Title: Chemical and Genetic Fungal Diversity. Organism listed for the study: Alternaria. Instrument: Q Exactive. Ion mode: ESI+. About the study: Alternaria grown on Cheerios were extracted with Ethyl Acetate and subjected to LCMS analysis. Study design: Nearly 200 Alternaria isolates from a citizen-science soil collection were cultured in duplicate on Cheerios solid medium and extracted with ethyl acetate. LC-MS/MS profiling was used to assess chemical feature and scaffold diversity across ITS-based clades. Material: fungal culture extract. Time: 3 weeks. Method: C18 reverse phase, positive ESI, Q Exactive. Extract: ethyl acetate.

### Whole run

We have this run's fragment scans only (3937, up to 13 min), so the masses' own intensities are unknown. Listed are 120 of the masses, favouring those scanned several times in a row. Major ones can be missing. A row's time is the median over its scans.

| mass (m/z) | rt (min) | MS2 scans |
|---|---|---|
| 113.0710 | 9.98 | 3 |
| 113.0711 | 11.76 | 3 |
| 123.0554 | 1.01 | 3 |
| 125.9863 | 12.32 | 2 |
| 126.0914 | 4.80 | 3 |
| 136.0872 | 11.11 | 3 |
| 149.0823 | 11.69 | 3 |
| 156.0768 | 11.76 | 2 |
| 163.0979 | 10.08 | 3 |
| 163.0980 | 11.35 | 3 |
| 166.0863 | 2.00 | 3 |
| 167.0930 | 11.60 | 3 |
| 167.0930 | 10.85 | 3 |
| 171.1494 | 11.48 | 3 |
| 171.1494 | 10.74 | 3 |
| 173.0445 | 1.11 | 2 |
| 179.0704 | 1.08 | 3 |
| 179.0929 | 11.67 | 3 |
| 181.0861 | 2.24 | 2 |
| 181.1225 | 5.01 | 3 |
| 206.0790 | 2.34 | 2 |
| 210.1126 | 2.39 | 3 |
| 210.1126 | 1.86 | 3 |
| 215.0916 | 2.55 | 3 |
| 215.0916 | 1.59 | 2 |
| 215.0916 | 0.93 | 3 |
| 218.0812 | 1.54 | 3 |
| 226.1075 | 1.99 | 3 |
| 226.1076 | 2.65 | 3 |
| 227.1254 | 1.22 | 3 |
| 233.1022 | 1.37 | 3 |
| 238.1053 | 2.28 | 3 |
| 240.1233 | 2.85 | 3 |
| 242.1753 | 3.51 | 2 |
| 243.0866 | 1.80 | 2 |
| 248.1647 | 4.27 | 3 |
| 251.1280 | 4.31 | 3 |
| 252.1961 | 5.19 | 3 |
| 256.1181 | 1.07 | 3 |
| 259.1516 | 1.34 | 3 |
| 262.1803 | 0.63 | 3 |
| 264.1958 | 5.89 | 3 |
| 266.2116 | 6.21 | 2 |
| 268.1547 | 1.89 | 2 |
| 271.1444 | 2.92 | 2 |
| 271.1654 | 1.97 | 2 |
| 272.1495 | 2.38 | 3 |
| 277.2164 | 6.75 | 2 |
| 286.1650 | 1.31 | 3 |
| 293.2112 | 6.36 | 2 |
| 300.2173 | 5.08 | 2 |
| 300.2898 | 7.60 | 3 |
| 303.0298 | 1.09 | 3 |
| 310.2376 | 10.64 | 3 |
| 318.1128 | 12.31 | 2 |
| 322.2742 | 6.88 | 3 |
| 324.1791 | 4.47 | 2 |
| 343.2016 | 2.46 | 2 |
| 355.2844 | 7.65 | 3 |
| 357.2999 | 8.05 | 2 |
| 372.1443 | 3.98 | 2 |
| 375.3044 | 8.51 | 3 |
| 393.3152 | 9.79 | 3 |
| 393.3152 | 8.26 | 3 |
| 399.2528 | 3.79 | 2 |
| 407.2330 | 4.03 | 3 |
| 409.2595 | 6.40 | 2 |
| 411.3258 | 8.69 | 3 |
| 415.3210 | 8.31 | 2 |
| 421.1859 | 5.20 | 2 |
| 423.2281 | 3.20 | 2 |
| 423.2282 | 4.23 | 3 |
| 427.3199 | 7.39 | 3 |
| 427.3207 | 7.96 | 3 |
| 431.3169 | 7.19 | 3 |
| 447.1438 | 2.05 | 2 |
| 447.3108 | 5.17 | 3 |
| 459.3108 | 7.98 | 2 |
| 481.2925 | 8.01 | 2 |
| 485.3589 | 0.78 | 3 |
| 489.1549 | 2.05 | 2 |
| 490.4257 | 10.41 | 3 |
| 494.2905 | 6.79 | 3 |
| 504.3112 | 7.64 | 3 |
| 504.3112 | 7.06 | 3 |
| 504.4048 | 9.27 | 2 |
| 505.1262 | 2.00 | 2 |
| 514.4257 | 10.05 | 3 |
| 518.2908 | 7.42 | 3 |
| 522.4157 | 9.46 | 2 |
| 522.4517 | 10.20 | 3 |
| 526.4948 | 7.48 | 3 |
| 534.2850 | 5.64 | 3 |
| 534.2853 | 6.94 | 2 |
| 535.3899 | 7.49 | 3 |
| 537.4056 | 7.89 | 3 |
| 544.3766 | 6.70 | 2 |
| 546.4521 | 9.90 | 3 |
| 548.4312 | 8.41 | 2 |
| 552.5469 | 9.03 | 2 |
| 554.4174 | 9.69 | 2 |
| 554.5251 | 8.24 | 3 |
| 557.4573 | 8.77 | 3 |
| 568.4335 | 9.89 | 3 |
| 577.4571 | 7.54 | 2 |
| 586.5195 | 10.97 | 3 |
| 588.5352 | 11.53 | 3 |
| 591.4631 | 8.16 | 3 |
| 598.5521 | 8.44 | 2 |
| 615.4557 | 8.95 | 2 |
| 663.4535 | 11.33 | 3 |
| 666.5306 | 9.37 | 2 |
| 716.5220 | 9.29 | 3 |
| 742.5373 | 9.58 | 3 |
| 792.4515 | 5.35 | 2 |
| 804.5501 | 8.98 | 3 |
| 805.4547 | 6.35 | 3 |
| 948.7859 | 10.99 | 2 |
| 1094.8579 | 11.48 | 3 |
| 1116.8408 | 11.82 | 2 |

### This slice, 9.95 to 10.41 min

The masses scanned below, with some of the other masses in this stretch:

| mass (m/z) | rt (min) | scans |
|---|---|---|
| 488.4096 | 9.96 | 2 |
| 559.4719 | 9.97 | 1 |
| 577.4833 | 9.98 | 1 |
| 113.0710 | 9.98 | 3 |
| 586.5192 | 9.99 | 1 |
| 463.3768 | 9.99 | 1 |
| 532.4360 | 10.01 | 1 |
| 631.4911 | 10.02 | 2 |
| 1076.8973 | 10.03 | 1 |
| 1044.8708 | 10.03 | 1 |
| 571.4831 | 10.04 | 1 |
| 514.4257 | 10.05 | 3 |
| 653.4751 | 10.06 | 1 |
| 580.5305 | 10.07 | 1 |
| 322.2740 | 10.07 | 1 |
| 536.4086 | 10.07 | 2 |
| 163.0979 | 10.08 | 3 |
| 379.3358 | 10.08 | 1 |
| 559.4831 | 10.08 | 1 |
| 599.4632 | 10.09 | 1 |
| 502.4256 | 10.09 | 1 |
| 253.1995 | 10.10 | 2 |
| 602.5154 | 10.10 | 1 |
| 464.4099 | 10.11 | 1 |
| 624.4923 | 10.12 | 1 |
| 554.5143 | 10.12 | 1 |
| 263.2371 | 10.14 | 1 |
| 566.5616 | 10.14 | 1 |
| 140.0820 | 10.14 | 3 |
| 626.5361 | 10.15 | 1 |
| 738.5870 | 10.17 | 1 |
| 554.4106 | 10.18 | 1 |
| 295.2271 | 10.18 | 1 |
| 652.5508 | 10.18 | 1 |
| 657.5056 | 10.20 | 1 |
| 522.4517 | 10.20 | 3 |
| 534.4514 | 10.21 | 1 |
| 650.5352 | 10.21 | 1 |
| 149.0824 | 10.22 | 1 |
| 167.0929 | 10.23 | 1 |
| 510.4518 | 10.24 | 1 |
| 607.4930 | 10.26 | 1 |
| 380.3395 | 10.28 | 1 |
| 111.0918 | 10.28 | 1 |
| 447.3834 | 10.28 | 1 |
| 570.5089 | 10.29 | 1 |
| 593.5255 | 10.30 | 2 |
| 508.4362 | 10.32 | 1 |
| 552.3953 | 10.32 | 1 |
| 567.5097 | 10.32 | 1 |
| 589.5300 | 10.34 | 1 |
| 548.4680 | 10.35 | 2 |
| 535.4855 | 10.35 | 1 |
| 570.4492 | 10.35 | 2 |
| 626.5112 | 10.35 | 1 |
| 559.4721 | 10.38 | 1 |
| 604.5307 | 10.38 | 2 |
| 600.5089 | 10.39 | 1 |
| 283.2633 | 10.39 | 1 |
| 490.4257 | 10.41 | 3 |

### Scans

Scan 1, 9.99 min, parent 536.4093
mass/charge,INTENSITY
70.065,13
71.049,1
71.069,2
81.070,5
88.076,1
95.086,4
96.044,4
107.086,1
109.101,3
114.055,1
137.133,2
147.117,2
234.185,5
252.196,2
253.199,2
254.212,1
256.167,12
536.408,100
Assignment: Likely formula C33H55NO3 ([M+Na]+, ion C33H55NNaO3+).
Fragment ions:
- 70.065: C4H8N+
- 71.049: C4H7O+
- 81.070: C6H9+
- 88.076: C4H10NO+
- 95.086: C7H11+
- 96.044: C5H6NO+
- 107.086: C8H11+
- 109.101: C8H13+
- 114.055: C5H8NO2+
- 137.133: C10H17+
- 147.117: C11H15+
- 234.185: C15H24NO+
- 252.196: C15H26NO2+
- 254.212: C15H28NO2+
- 256.167: C15H23NNaO+
- 536.408: C33H55NNaO3+ (precursor)

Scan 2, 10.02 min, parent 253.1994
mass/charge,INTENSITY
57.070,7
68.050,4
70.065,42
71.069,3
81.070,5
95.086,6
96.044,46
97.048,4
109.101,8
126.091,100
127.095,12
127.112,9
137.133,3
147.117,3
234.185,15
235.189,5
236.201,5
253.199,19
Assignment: Composition C15H26NO2+; not identified further. The selected precursor is its M+1 isotope peak.

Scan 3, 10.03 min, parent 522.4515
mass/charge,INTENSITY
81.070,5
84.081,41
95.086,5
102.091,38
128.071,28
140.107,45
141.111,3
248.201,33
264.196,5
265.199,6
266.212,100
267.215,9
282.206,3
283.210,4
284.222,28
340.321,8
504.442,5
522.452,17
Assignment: Likely formula C32H59NO4 ([M+H]+, ion C32H60NO4+).
Fragment ions:
- 81.070: C6H9+
- 84.081: C5H10N+
- 95.086: C7H11+
- 102.091: C5H12NO+
- 128.071: C6H10NO2+
- 140.107: C8H14NO+
- 248.201: C16H26NO+
- 264.196: C16H26NO2+
- 266.212: C16H28NO2+
- 284.222: C16H30NO3+
- 340.321: C21H42NO2+
- 504.442: C32H58NO3+ (loss of H2O)
- 522.452: C32H60NO4+ (precursor)

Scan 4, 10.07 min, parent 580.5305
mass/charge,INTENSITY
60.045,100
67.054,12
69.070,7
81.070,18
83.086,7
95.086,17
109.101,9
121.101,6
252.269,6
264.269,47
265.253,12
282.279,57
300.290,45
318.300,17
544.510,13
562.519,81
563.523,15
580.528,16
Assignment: Tentatively the lipid Cer 36:2;O3 (C36H69NO4, [M+H]+).
Fragment ions:
- 60.045: C2H6NO+
- 67.054: C5H7+
- 69.070: C5H9+
- 81.070: C6H9+
- 83.086: C6H11+
- 95.086: C7H11+
- 109.101: C8H13+
- 121.101: C9H13+
- 252.269: C17H34N+
- 264.269: C18H34N+
- 265.253: C18H33O+
- 282.279: C18H36NO+
- 300.290: C18H38NO2+
- 318.300: C18H40NO3+
- 544.510: C36H66NO2+ (loss of 2 H2O)
- 562.519: C36H68NO3+ (loss of H2O)
- 580.528: C36H70NO4+ (precursor)

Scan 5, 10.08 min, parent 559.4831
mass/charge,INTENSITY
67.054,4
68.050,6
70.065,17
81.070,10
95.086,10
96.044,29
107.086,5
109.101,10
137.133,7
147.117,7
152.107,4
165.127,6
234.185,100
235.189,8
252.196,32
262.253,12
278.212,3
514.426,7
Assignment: Formula candidates: C35H63N2O3+, score 0.70. If right, neutral C35H62N2O3, [M+H]+. Under C35H63N2O3+: assigned ions: 514.426 C33H56NO3+, 262.253 C18H32N+, 252.196 C15H26NO2+, 234.185 C15H24NO+, 165.127 C11H17O+, 147.117 C11H15+, 137.133 C10H17+, 109.101 C8H13+, 107.086 C8H11+, 96.044 C5H6NO+, 95.086 C7H11+, 81.070 C6H9+, 70.065 C4H8N+, 68.050 C4H6N+, 67.054 C5H7+.

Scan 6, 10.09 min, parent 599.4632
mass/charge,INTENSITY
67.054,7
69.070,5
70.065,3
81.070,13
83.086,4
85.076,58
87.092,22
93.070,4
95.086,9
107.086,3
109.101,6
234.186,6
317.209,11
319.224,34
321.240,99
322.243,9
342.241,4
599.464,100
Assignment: Tentative composition C36H64NaO5+.
Fragment ions:
- 67.054: C5H7+
- 69.070: C5H9+
- 81.070: C6H9+
- 95.086: C7H11+
- 109.101: C8H13+
- 317.209: C18H30NaO3+
- 319.224: C18H32NaO3+
- 321.240: C18H34NaO3+
- 599.464: C36H64NaO5+ (precursor)

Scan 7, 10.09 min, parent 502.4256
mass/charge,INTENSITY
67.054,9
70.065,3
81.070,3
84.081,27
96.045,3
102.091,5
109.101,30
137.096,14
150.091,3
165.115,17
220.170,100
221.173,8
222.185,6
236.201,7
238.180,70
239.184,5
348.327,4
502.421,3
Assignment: Tentative composition C32H56NO3+.
Fragment ions:
- 67.054: C5H7+
- 84.081: C5H10N+
- 102.091: C5H12NO+
- 109.101: C8H13+
- 137.096: C9H13O+
- 165.115: C10H15NO+•
- 220.170: C14H22NO+
- 222.185: C14H24NO+
- 236.201: C15H26NO+
- 238.180: C14H24NO2+
- 348.327: C23H42NO+
- 502.421: C32H56NO3+ (precursor)

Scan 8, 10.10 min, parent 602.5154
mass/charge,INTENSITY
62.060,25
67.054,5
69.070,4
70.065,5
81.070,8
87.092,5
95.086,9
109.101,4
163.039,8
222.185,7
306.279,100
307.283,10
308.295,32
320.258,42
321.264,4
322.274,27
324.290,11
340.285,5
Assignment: Tentative composition C38H68NO4+. This scan alone may not settle the call.
Fragment ions:
- 62.060: C2H8NO+
- 67.054: C5H7+
- 69.070: C5H9+
- 70.065: C4H8N+
- 81.070: C6H9+
- 95.086: C7H11+
- 109.101: C8H13+
- 163.039: C9H7O3+
- 222.185: C14H24NO+
- 306.279: C20H36NO+
- 308.295: C20H38NO+
- 320.258: C20H34NO2+
- 322.274: C20H36NO2+
- 324.290: C20H38NO2+
- 340.285: C20H38NO3+

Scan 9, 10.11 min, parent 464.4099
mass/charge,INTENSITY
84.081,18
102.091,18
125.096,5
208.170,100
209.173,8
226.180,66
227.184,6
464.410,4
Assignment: Composition C29H54NO3+; not identified further.
Fragment ions:
- 84.081: C5H10N+
- 102.091: C5H12NO+
- 125.096: C8H13O+
- 208.170: C13H22NO+
- 226.180: C13H24NO2+
- 464.410: C29H54NO3+ (precursor)

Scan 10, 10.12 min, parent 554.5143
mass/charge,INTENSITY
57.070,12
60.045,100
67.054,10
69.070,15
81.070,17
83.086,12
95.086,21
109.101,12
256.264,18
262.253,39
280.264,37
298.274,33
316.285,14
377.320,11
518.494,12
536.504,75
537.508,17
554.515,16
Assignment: Tentatively the lipid Cer 34:1;O3 (C34H67NO4, [M+H]+).
Fragment ions:
- 57.070: C4H9+
- 60.045: C2H6NO+
- 67.054: C5H7+
- 69.070: C5H9+
- 81.070: C6H9+
- 83.086: C6H11+
- 95.086: C7H11+
- 109.101: C8H13+
- 256.264: C16H34NO+
- 262.253: C18H32N+
- 280.264: C18H34NO+
- 298.274: C18H36NO2+
- 316.285: C18H38NO3+
- 518.494: C34H64NO2+ (loss of 2 H2O)
- 536.504: C34H66NO3+ (loss of H2O)
- 554.515: C34H68NO4+ (precursor)

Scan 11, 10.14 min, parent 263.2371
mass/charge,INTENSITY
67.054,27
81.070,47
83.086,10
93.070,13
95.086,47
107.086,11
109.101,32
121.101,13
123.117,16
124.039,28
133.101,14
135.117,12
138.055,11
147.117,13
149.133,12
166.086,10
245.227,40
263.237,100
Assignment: Losses from the precursor: H2O to 245.227. Low-mass fragments fit 149.133 C11H17+, 147.117 C11H15+, 135.117 C10H15+, 133.101 C10H13+, 123.117 C9H15+, 121.101 C9H13+, 109.101 C8H13+, 107.086 C8H11+, 95.086 C7H11+, 93.070 C7H9+, 83.086 C6H11+, 81.070 C6H9+, 67.054 C5H7+.

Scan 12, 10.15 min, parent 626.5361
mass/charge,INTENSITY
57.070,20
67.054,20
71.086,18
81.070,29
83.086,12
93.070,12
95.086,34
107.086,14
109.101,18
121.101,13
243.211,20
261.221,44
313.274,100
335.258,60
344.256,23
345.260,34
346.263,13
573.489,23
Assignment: Tentative composition C37H72NO6+.
Fragment ions:
- 57.070: C4H9+
- 67.054: C5H7+
- 71.086: C5H11+
- 81.070: C6H9+
- 83.086: C6H11+
- 93.070: C7H9+
- 95.086: C7H11+
- 107.086: C8H11+
- 109.101: C8H13+
- 121.101: C9H13+
- 243.211: C18H27+
- 261.221: C18H29O+
- 313.274: C19H37O3+
- 335.258: C21H35O3+
- 573.489: C37H65O4+ (loss of 2 H2O + NH3)

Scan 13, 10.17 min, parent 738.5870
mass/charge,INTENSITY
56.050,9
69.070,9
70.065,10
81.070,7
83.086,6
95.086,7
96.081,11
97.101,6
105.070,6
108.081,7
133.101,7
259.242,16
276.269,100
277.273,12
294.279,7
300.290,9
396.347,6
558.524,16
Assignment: Likely formula C43H79NO8 ([M+H]+, ion C43H80NO8+). Class: Sphingolipids.
Fragment ions:
- 56.050: C3H6N+
- 69.070: C5H9+
- 70.065: C4H8N+
- 81.070: C6H9+
- 83.086: C6H11+
- 95.086: C7H11+
- 96.081: C6H10N+
- 97.101: C7H13+
- 105.070: C8H9+
- 108.081: C7H10N+
- 133.101: C10H13+
- 259.242: C19H31+
- 276.269: C19H34N+
- 294.279: C19H36NO+
- 300.290: C18H38NO2+
- 396.347: C24H46NO3+
- 558.524: C37H68NO2+

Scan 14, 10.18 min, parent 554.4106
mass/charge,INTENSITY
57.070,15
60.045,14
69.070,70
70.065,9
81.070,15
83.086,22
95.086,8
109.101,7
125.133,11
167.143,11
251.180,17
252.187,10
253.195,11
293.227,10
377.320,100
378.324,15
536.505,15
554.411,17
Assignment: Formula candidates: C37H52N3O+, score 0.36. Low-mass fragments fit 167.143 C11H19O+, 125.133 C9H17+, 109.101 C8H13+, 95.086 C7H11+, 83.086 C6H11+, 81.070 C6H9+, 70.065 C4H8N+, 69.070 C5H9+, 60.045 C2H6NO+, 57.070 C4H9+.

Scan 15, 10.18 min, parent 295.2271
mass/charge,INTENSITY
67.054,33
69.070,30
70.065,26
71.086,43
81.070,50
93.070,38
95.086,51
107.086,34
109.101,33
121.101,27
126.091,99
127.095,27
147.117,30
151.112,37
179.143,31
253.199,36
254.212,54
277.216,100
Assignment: Losses from the precursor: H2O to 277.216. Low-mass fragments fit 151.112 C10H15O+, 147.117 C11H15+, 121.101 C9H13+, 109.101 C8H13+, 107.086 C8H11+, 95.086 C7H11+, 93.070 C7H9+, 81.070 C6H9+, 71.086 C5H11+, 70.065 C4H8N+, 69.070 C5H9+, 67.054 C5H7+.

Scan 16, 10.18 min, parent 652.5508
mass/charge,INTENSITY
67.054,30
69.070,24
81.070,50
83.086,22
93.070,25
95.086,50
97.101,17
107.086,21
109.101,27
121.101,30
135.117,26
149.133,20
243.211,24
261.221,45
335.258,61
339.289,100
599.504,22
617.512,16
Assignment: Tentative composition C39H74NO6+.
Fragment ions:
- 67.054: C5H7+
- 69.070: C5H9+
- 81.070: C6H9+
- 83.086: C6H11+
- 93.070: C7H9+
- 95.086: C7H11+
- 97.101: C7H13+
- 107.086: C8H11+
- 109.101: C8H13+
- 121.101: C9H13+
- 135.117: C10H15+
- 149.133: C11H17+
- 243.211: C18H27+
- 261.221: C18H29O+
- 335.258: C21H35O3+
- 339.289: C21H39O3+
- 599.504: C39H67O4+ (loss of 2 H2O + NH3)

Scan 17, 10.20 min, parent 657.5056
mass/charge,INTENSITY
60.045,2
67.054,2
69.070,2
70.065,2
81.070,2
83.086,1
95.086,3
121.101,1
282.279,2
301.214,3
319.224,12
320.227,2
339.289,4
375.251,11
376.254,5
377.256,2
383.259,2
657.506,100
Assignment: Low-mass fragments fit 121.101 C9H13+, 95.086 C7H11+, 83.086 C6H11+, 81.070 C6H9+, 70.065 C4H8N+, 69.070 C5H9+, 67.054 C5H7+, 60.045 C2H6NO+.

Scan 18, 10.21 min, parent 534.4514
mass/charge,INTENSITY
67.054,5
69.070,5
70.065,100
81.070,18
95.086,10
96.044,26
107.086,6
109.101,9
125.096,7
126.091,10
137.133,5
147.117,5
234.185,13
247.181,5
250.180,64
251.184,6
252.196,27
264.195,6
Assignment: Composition C33H60NO4+; not identified further.
Fragment ions:
- 67.054: C5H7+
- 69.070: C5H9+
- 70.065: C4H8N+
- 81.070: C6H9+
- 95.086: C7H11+
- 96.044: C5H6NO+
- 107.086: C8H11+
- 109.101: C8H13+
- 125.096: C8H13O+
- 126.091: C7H12NO+
- 137.133: C10H17+
- 147.117: C11H15+
- 234.185: C15H24NO+
- 250.180: C15H24NO2+
- 252.196: C15H26NO2+
- 264.195: C16H26NO2+

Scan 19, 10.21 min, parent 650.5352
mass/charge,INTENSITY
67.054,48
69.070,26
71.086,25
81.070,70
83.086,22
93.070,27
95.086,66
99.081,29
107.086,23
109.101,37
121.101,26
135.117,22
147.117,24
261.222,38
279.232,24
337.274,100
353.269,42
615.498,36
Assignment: Tentative composition C39H72NO6+.
Fragment ions:
- 67.054: C5H7+
- 69.070: C5H9+
- 71.086: C5H11+
- 81.070: C6H9+
- 83.086: C6H11+
- 93.070: C7H9+
- 95.086: C7H11+
- 99.081: C6H11O+
- 107.086: C8H11+
- 109.101: C8H13+
- 121.101: C9H13+
- 135.117: C10H15+
- 147.117: C11H15+
- 261.222: C18H29O+
- 279.232: C18H31O2+
- 337.274: C21H37O3+
- 353.269: C21H37O4+
- 615.498: C39H67O5+ (loss of H2O + NH3)

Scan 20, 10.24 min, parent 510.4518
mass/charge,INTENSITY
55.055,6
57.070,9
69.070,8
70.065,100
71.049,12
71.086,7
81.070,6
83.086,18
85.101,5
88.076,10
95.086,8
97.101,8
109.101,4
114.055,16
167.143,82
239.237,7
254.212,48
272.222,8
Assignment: Composition C31H60NO4+; not identified further.
Fragment ions:
- 55.055: C4H7+
- 57.070: C4H9+
- 69.070: C5H9+
- 70.065: C4H8N+
- 71.049: C4H7O+
- 71.086: C5H11+
- 81.070: C6H9+
- 83.086: C6H11+
- 85.101: C6H13+
- 88.076: C4H10NO+
- 95.086: C7H11+
- 97.101: C7H13+
- 109.101: C8H13+
- 114.055: C5H8NO2+
- 167.143: C11H19O+
- 239.237: C16H31O+
- 254.212: C15H28NO2+
- 272.222: C15H30NO3+

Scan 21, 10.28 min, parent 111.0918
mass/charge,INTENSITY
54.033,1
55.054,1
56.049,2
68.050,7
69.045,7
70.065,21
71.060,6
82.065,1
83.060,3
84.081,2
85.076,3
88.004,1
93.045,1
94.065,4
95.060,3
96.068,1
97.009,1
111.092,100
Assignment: Composition C6H11N2+; not identified further.
Fragment ions:
- 54.033: C3H4N+ (loss of C3H7N)
- 55.054: C4H7+ (loss of C2H4N2)
- 56.049: C3H6N+ (loss of C3H5N)
- 68.050: C4H6N+ (loss of C2H5N)
- 69.045: C3H5N2+ (loss of C3H6)
- 70.065: C4H8N+ (loss of C2H3N)
- 71.060: C3H7N2+ (loss of C3H4)
- 82.065: C5H8N+ (loss of CH3N)
- 83.060: C4H7N2+ (loss of C2H4)
- 84.081: C5H10N+ (loss of HCN)
- 85.076: C4H9N2+ (loss of C2H2)
- 94.065: C6H8N+ (loss of NH3)
- 95.060: C5H7N2+ (loss of CH4)
- 111.092: C6H11N2+ (precursor)

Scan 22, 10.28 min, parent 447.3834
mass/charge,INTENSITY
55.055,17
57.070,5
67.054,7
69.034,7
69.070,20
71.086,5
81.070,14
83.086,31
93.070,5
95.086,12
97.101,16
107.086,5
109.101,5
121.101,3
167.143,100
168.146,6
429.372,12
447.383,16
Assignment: Composition C29H51O3+; not identified further.
Fragment ions:
- 55.055: C4H7+
- 57.070: C4H9+
- 67.054: C5H7+
- 69.034: C4H5O+
- 69.070: C5H9+
- 71.086: C5H11+
- 81.070: C6H9+
- 83.086: C6H11+
- 93.070: C7H9+
- 95.086: C7H11+
- 97.101: C7H13+
- 107.086: C8H11+
- 109.101: C8H13+
- 167.143: C11H19O+
- 429.372: C29H49O2+ (loss of H2O)
- 447.383: C29H51O3+ (precursor)

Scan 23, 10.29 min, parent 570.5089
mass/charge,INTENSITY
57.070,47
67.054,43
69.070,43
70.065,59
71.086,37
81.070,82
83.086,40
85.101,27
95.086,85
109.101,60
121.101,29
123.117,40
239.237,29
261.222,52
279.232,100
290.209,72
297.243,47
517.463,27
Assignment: Composition C34H68NO5+; not identified further. Class: Fatty Acyls.
Fragment ions:
- 57.070: C4H9+
- 67.054: C5H7+
- 69.070: C5H9+
- 71.086: C5H11+
- 81.070: C6H9+
- 83.086: C6H11+
- 85.101: C6H13+
- 95.086: C7H11+
- 109.101: C8H13+
- 121.101: C9H13+
- 123.117: C9H15+
- 239.237: C16H31O+
- 261.222: C18H29O+
- 279.232: C18H31O2+
- 297.243: C18H33O3+
- 517.463: C34H61O3+ (loss of 2 H2O + NH3)

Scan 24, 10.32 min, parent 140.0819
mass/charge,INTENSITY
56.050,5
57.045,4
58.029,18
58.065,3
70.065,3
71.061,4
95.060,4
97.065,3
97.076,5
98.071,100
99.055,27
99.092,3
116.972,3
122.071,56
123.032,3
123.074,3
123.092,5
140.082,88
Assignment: Composition C6H10N3O+; not identified further.
Fragment ions:
- 56.050: C3H6N+ (loss of C3H4N2O)
- 58.029: C2H4NO+ (loss of C4H6N2)
- 97.076: C5H9N2+ (loss of HNCO)
- 98.071: C4H8N3+ (loss of C2H2O)
- 99.055: C4H7N2O+ (loss of C2H3N)
- 122.071: C6H8N3+ (loss of H2O)
- 140.082: C6H10N3O+ (precursor)

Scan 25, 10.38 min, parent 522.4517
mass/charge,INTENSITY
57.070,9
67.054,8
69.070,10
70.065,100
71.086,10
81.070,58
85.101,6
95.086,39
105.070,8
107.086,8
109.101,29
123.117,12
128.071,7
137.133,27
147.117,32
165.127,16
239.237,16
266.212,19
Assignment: Composition C32H60NO4+; not identified further.
Fragment ions:
- 57.070: C4H9+
- 67.054: C5H7+
- 69.070: C5H9+
- 70.065: C4H8N+
- 71.086: C5H11+
- 81.070: C6H9+
- 85.101: C6H13+
- 95.086: C7H11+
- 105.070: C8H9+
- 107.086: C8H11+
- 109.101: C8H13+
- 123.117: C9H15+
- 128.071: C6H10NO2+
- 137.133: C10H17+
- 147.117: C11H15+
- 165.127: C11H17O+
- 239.237: C16H31O+
- 266.212: C16H28NO2+

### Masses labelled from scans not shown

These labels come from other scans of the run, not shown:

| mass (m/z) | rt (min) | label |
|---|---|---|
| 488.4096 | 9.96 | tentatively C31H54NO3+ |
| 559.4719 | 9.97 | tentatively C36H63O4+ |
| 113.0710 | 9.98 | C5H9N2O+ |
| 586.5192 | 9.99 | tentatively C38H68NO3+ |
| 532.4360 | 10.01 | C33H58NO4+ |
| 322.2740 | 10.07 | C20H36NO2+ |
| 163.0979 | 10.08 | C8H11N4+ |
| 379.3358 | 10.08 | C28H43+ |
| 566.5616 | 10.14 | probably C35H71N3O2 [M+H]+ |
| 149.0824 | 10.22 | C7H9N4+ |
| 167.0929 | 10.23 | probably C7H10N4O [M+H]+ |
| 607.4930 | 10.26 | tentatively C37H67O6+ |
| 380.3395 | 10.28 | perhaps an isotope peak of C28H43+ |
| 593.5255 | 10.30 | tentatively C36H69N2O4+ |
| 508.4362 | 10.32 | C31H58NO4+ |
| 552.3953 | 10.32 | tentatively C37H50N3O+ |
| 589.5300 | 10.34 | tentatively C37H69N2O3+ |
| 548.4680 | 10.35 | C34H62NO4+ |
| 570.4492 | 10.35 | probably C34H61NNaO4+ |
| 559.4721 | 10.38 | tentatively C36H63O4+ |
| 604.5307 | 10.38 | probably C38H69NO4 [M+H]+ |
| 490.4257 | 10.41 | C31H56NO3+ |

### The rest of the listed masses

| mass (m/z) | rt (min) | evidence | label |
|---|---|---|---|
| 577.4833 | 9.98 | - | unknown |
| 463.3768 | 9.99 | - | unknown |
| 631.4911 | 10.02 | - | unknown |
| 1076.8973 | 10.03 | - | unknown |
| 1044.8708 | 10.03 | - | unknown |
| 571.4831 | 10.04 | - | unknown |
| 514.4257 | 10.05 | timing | probably [M+H]+ of the molecule that gives 536.4086 (C33H55NO3) |
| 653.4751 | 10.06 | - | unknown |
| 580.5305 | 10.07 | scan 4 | tentatively Cer 36:2;O3, C36H69NO4 [M+H]+ |
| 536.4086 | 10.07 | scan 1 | probably C33H55NO3 [M+Na]+ |
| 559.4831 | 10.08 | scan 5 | unknown |
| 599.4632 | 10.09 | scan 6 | tentatively C36H64NaO5+ |
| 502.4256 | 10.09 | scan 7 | tentatively C32H56NO3+ |
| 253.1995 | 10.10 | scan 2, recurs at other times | perhaps an isotope peak of C15H26NO2+ (perhaps background, or a peak's tail) |
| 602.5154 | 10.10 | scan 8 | tentatively C38H68NO4+ |
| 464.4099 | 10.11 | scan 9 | C29H54NO3+ |
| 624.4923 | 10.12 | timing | probably [M+2Na-H]+ of the molecule that gives 580.5305 (tentatively Cer 36:2;O3) |
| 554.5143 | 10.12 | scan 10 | tentatively Cer 34:1;O3, C34H67NO4 [M+H]+ |
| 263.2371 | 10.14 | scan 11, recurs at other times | unknown (perhaps background, or a peak's tail) |
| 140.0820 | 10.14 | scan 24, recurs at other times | C6H10N3O+ (perhaps background, or a peak's tail) |
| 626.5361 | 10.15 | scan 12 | tentatively C37H72NO6+ |
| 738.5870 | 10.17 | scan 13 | probably C43H79NO8 [M+H]+ |
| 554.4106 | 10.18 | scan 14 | unknown |
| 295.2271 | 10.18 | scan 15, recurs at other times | unknown (perhaps background, or a peak's tail) |
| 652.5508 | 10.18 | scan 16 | tentatively C39H74NO6+ |
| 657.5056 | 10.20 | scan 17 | unknown |
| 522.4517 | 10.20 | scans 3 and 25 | probably C32H59NO4 [M+H]+ |
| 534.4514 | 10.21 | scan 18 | C33H60NO4+ |
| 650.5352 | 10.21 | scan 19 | tentatively C39H72NO6+ |
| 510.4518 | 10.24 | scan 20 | C31H60NO4+ |
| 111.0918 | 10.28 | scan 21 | C6H11N2+ |
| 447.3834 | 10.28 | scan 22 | C29H51O3+ |
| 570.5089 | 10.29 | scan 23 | C34H68NO5+ |
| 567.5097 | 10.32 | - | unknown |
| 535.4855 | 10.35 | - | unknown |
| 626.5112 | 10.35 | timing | probably [M+Na]+ of the molecule that gives 604.5307 (C38H69NO4) |
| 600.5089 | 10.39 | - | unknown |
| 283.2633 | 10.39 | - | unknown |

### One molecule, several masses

- At 10.07 min, 2 masses probably come from one molecule, tentatively Cer 36:2;O3 (C36H69NO4): 580.5305 [M+H]+ and 624.4923 [M+2Na-H]+.
- At 10.07 min, 2 masses probably come from one molecule, C33H55NO3: 536.4086 [M+Na]+ and 514.4257 [M+H]+.
- At 10.38 min, 2 masses probably come from one molecule, C38H69NO4: 604.5307 [M+H]+ and 626.5112 [M+Na]+.